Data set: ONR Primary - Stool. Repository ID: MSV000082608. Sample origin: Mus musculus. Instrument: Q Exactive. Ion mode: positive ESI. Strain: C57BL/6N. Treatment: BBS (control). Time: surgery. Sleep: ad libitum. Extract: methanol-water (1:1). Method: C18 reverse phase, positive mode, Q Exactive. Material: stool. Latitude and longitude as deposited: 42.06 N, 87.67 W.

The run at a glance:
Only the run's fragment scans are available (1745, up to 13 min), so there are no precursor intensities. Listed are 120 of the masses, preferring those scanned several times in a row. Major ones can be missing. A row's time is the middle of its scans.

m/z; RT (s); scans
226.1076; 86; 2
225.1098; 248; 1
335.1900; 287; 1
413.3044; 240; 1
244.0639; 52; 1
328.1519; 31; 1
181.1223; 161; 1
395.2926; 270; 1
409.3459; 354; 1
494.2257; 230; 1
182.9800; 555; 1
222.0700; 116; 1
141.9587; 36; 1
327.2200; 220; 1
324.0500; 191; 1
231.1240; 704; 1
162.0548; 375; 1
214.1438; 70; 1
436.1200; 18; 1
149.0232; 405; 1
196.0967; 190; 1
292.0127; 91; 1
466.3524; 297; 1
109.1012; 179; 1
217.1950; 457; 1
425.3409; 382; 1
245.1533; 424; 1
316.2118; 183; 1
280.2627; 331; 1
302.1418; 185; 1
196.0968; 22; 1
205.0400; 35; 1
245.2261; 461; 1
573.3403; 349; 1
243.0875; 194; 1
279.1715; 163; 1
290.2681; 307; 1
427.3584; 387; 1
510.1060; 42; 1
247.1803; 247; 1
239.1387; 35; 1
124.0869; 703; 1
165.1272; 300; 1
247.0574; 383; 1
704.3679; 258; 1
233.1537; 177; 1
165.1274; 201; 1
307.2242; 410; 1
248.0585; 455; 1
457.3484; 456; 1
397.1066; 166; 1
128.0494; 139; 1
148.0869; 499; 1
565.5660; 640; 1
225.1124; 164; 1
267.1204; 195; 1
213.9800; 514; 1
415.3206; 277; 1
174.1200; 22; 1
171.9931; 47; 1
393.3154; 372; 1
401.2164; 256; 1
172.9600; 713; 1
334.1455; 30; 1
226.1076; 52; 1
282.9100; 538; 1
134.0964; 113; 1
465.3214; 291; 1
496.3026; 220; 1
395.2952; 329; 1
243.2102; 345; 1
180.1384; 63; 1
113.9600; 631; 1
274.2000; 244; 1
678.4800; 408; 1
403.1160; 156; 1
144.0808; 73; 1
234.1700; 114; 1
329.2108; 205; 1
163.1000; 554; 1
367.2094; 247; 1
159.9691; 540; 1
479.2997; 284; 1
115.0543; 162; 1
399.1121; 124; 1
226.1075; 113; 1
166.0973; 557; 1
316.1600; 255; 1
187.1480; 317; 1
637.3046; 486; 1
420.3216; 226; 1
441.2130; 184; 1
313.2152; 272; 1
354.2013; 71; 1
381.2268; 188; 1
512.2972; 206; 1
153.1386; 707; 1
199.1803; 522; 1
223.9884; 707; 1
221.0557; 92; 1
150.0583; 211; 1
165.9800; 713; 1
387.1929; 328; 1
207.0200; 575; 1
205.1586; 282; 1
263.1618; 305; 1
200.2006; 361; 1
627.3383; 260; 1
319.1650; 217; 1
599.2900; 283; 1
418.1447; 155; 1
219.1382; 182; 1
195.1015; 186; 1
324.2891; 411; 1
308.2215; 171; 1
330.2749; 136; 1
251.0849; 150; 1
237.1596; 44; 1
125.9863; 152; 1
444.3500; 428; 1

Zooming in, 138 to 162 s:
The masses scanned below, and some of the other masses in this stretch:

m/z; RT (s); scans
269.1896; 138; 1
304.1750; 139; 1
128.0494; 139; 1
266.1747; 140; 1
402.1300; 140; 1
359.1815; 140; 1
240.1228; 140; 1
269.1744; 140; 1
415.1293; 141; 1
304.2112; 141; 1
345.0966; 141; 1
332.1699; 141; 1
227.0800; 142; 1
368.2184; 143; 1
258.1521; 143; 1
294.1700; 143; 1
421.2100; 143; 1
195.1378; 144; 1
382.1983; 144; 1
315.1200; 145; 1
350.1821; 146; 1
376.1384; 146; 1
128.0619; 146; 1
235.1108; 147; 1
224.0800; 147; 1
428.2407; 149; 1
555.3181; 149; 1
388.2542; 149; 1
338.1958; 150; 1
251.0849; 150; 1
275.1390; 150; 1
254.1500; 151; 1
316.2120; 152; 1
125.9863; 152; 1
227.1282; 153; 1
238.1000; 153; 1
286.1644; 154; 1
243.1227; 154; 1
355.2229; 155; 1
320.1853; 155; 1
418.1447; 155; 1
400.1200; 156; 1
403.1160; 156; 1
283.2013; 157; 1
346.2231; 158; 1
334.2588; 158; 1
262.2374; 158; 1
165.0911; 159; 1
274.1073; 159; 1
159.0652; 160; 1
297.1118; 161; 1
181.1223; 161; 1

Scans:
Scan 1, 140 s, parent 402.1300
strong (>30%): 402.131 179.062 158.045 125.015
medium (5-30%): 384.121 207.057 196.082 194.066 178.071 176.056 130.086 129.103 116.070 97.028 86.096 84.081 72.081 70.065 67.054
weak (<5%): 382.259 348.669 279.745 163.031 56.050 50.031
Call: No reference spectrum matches. Formula candidates: C17H25NO8P+, score 0.81. If right, neutral C17H24NO8P, [M+H]+. Assuming C17H25NO8P+: fragments: 384.121 C17H23NO7P+, 178.071 C6H12NO5+, 176.056 C6H10NO5+, 158.045 C6H8NO4+, 84.081 C5H10N+, 70.065 C4H8N+.

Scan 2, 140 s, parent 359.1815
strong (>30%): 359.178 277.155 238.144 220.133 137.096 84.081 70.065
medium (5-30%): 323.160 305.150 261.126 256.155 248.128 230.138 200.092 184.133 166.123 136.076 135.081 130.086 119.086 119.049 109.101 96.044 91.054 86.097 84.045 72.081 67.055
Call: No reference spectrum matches. Formula candidates: C16H27N2O7+, score 0.41. Losses from the precursor: 2 H2O to 323.160, 3 H2O to 305.150, C5H7NO3 to 230.138. Fragments with one fitting formula: 166.123 C10H16NO+, 137.096 C9H13O+, 84.081 C5H10N+, 84.045 C4H6NO+, 70.065 C4H8N+. Often a marker: 84.081 (lysine or pipecolate immonium), 84.045 (glutamate or glutamine fragment), 70.065 (proline immonium); isomers are possible.

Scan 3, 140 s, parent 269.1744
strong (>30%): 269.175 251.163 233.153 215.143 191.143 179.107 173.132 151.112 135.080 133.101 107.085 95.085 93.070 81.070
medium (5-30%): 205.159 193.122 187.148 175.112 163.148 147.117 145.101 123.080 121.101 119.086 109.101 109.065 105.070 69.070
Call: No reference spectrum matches. Formula: undetermined. Losses from the precursor: H2O to 251.163, 2 H2O to 233.153, 3 H2O to 215.143, CH2O2 + H2O to 205.159. Fragments with one fitting formula: 151.112 C10H15O+, 135.080 C9H11O+, 133.101 C10H13+, 107.085 C8H11+, 81.070 C6H9+.

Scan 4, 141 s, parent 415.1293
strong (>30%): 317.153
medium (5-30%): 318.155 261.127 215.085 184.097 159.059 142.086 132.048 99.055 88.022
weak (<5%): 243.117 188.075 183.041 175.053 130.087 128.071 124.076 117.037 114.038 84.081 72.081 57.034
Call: Likely CCC(=O)SCCNC(=O)CCNC(=O)C(O)C(C)(C)COP(=O)(O)O (C14H27N2O8PS, [M+H]+). Likely class: Carboxylic acids and derivatives.
Chance of each structure for C14H27N2O8PS [M+H]+: CCC(=O)SCCNC(=O)CCNC(=O)C(O)C(C)(C)COP(=O)(O)O (0.75); none of these (0.25)

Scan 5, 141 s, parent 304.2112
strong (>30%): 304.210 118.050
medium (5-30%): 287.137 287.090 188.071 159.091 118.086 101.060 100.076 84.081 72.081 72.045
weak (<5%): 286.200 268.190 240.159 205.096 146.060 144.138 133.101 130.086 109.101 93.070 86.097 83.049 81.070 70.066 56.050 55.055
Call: Tentative composition C15H30NO5+.

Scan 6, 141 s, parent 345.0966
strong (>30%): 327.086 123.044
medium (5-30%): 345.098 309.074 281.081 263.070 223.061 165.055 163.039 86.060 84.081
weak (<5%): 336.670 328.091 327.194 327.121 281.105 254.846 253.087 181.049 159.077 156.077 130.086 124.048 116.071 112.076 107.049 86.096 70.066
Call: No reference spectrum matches. Formula: undetermined. Losses from the precursor: H2O to 327.086, CH2O2 + H2O to 281.081. Fragments with one fitting formula: 123.044 C7H7O2+, 86.060 C4H8NO+, 84.081 C5H10N+.

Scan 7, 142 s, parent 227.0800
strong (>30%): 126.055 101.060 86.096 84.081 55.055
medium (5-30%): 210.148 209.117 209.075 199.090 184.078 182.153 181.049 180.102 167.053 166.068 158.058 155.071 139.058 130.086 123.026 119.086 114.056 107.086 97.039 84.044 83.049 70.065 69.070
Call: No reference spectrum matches. Formula: undetermined. Fragments with one fitting formula: 126.055 C6H8NO2+, 101.060 C5H9O2+, 86.096 C5H12N+, 84.081 C5H10N+, 55.055 C4H7+. Often a marker: 86.096 (leucine or isoleucine immonium), 84.081 (lysine or pipecolate immonium); isomers are possible.

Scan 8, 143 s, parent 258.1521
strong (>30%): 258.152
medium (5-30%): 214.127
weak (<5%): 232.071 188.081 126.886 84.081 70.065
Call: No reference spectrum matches. Formula candidates: C13H24NO2S+, score 0.61. If right, neutral C13H23NO2S, [M+H]+. Assuming C13H24NO2S+: fragments: 214.127 C11H20NOS+, 84.081 C5H10N+, 70.065 C4H8N+.

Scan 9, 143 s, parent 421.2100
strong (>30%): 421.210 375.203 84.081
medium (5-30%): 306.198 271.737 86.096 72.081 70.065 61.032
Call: Tentative composition C23H30N2NaO4+.

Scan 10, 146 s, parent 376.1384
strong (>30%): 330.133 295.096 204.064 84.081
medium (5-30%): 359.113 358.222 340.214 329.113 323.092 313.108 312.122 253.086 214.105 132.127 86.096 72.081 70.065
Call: Assigned product ions: 330.133 C18H20NO5+, 312.122 C18H18NO4+, 295.096 C18H15O4+, 84.081 C5H10N+. Ion formula C19H22NO7+; adduct and structure open.

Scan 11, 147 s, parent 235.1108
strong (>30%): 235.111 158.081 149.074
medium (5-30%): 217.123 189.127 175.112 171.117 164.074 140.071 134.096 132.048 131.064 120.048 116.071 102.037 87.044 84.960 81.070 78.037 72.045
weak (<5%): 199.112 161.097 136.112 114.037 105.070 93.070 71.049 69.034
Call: Peaks explained: 158.081 C7H12NO3+, 149.074 C5H13N2OS+, 132.048 C5H10NOS+, 116.071 C5H10NO2+. Likely formula C9H18N2O3S ([M+H]+, ion C9H19N2O3S+).
Chance of each structure for C9H18N2O3S [M+H]+: CC(O)CC(=O)NCCC(=O)NCCS (in silico) (0.13); none of these (0.87)

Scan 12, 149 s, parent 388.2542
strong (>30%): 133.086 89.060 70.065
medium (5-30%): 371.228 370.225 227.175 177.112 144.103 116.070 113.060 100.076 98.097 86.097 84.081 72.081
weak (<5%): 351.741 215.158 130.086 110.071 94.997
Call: Peaks explained: 371.228 C16H35O9+, 177.112 C8H17O4+, 133.086 C6H13O3+, 89.060 C4H9O2+. Ion formula C16H38NO9+; adduct and structure open. Likely class: Organooxygen compounds.

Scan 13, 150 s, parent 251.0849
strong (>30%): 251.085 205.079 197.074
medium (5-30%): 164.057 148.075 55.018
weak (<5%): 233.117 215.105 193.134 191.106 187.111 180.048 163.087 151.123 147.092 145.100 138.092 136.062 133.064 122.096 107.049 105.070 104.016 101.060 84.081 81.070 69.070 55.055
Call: Fragments: 205.079 C11H13N2S+, 197.074 C9H13N2OS+. Ion formula C12H15N2O2S+; adduct and structure open.

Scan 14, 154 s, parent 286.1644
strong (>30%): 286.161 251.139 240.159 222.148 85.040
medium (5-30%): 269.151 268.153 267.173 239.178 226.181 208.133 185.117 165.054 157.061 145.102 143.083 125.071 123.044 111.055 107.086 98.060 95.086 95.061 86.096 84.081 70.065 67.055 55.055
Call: Ion formula C14H24NO5+; adduct and structure open. A better scan would help confirm this.

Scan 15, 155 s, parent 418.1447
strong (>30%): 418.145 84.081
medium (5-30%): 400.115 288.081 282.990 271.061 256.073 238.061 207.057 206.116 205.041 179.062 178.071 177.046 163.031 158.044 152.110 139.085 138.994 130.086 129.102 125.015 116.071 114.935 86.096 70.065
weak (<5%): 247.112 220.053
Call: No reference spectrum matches. Formula: undetermined. Fragments with one fitting formula: 130.086 C6H12NO2+, 116.071 C5H10NO2+, 86.096 C5H12N+, 84.081 C5H10N+, 70.065 C4H8N+. Often a marker: 86.096 (leucine or isoleucine immonium), 84.081 (lysine or pipecolate immonium), 70.065 (proline immonium); isomers are possible.

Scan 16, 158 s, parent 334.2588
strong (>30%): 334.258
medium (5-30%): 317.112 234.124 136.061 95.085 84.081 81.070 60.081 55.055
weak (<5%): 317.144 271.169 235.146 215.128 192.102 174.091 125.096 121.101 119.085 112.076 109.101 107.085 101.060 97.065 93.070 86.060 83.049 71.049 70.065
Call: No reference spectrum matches. Formula: undetermined. Fragments with one fitting formula: 95.085 C7H11+, 84.081 C5H10N+, 81.070 C6H9+, 60.081 C3H10N+, 55.055 C4H7+. Often a marker: 84.081 (lysine or pipecolate immonium); isomers are possible.

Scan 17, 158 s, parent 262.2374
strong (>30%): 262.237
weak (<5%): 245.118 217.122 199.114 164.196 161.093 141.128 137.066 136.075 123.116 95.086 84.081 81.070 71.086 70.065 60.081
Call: Tentative composition C14H32NO3+.
Chance of each structure for C14H28O3 [M+NH4]+: 8-hydroxytetradecanoic acid, CCCCCCC(O)CCCCCCC(=O)O (0.09); 2-hydroxyethyl dodecanoate, CCCCCCCCCCCC(=O)OCCO (0.08); CCCCCCCCC(O)CCCCC(=O)O (0.06); 9-hydroxymyristic acid, CCCCCC(O)CCCCCCCC(=O)O (0.04); 12-hydroxymyristic acid, CCC(O)CCCCCCCCCCC(=O)O (0.04); none of these (0.69)

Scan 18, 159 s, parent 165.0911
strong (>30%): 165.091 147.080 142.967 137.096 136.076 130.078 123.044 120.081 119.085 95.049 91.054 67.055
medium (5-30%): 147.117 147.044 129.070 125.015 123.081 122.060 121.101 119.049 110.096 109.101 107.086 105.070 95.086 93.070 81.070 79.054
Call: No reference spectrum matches. Formula: undetermined. Losses from the precursor: H2O to 147.080, CO to 137.096, C3H6 to 123.044, CH2O2 to 119.085. Fragments with one fitting formula: 137.096 C9H13O+, 136.076 C8H10NO+, 123.044 C7H7O2+, 120.081 C8H10N+, 119.085 C9H11+. Often a marker: 136.076 (tyrosine immonium), 120.081 (phenylalanine immonium); isomers are possible.

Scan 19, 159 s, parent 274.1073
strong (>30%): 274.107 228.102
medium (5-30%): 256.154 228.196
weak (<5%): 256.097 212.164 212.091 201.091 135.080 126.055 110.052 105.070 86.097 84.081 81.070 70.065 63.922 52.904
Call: Likely formula C15H15NO4 ([M+H]+, ion C15H16NO4+).
Chance of each structure for C15H15NO4 [M+H]+: 2-[(1,4-dioxonaphthalen-2-yl)amino]-3-methylbutanoic acid, CC(C)C(NC1=CC(=O)c2ccccc2C1=O)C(=O)O (0.08); Cc1cc(O)cc(=O)n1C(Cc1ccccc1)C(=O)O (0.04); none of these (0.88)

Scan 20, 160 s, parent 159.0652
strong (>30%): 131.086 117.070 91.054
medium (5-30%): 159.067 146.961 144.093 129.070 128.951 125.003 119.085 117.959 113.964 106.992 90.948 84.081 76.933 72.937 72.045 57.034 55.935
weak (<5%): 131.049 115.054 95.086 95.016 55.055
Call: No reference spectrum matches. Formula: undetermined. Fragments with one fitting formula: 91.054 C7H7+, 57.034 C3H5O+. Often a marker: 91.054 (benzyl or tropylium); isomers are possible.

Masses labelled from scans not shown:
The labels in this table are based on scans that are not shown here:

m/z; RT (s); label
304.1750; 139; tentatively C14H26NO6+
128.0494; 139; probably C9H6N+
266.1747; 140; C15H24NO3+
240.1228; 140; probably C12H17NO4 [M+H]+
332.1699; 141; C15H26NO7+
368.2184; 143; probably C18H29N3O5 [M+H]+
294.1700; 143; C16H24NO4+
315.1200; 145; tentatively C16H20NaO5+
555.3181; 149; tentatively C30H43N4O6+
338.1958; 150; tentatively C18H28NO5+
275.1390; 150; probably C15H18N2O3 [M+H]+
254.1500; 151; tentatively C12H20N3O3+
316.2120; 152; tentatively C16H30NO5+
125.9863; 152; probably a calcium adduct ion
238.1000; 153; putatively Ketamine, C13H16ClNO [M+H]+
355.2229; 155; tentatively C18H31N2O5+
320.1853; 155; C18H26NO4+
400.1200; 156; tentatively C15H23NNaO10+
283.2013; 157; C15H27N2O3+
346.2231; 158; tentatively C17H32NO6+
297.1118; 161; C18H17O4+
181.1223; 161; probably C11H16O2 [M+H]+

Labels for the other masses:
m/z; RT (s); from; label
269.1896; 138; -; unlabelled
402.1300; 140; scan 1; unlabelled
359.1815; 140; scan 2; unlabelled
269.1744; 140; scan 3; unlabelled
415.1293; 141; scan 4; likely CCC(=O)SCCNC(=O)CCNC(=O)C(O)C(C)(C)COP(=O)(O)O, C14H27N2O8PS [M+H]+
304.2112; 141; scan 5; tentatively C15H30NO5+
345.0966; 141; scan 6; unlabelled
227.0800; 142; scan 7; unlabelled
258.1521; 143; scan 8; unlabelled
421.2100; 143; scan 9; tentatively C23H30N2NaO4+
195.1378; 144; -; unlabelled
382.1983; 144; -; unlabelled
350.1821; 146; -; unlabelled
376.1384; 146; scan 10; C19H22NO7+
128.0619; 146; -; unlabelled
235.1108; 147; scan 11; probably C9H18N2O3S [M+H]+
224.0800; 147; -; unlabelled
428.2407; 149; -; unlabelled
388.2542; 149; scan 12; C16H38NO9+
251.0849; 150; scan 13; C12H15N2O2S+
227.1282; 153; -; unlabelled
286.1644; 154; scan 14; probably C14H24NO5+
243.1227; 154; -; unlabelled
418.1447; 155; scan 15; unlabelled
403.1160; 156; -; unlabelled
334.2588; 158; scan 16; unlabelled
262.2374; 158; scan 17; tentatively C14H32NO3+
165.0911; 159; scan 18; unlabelled
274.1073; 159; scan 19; probably C15H15NO4 [M+H]+
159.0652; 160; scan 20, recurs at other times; unlabelled (perhaps background, or a peak's tail)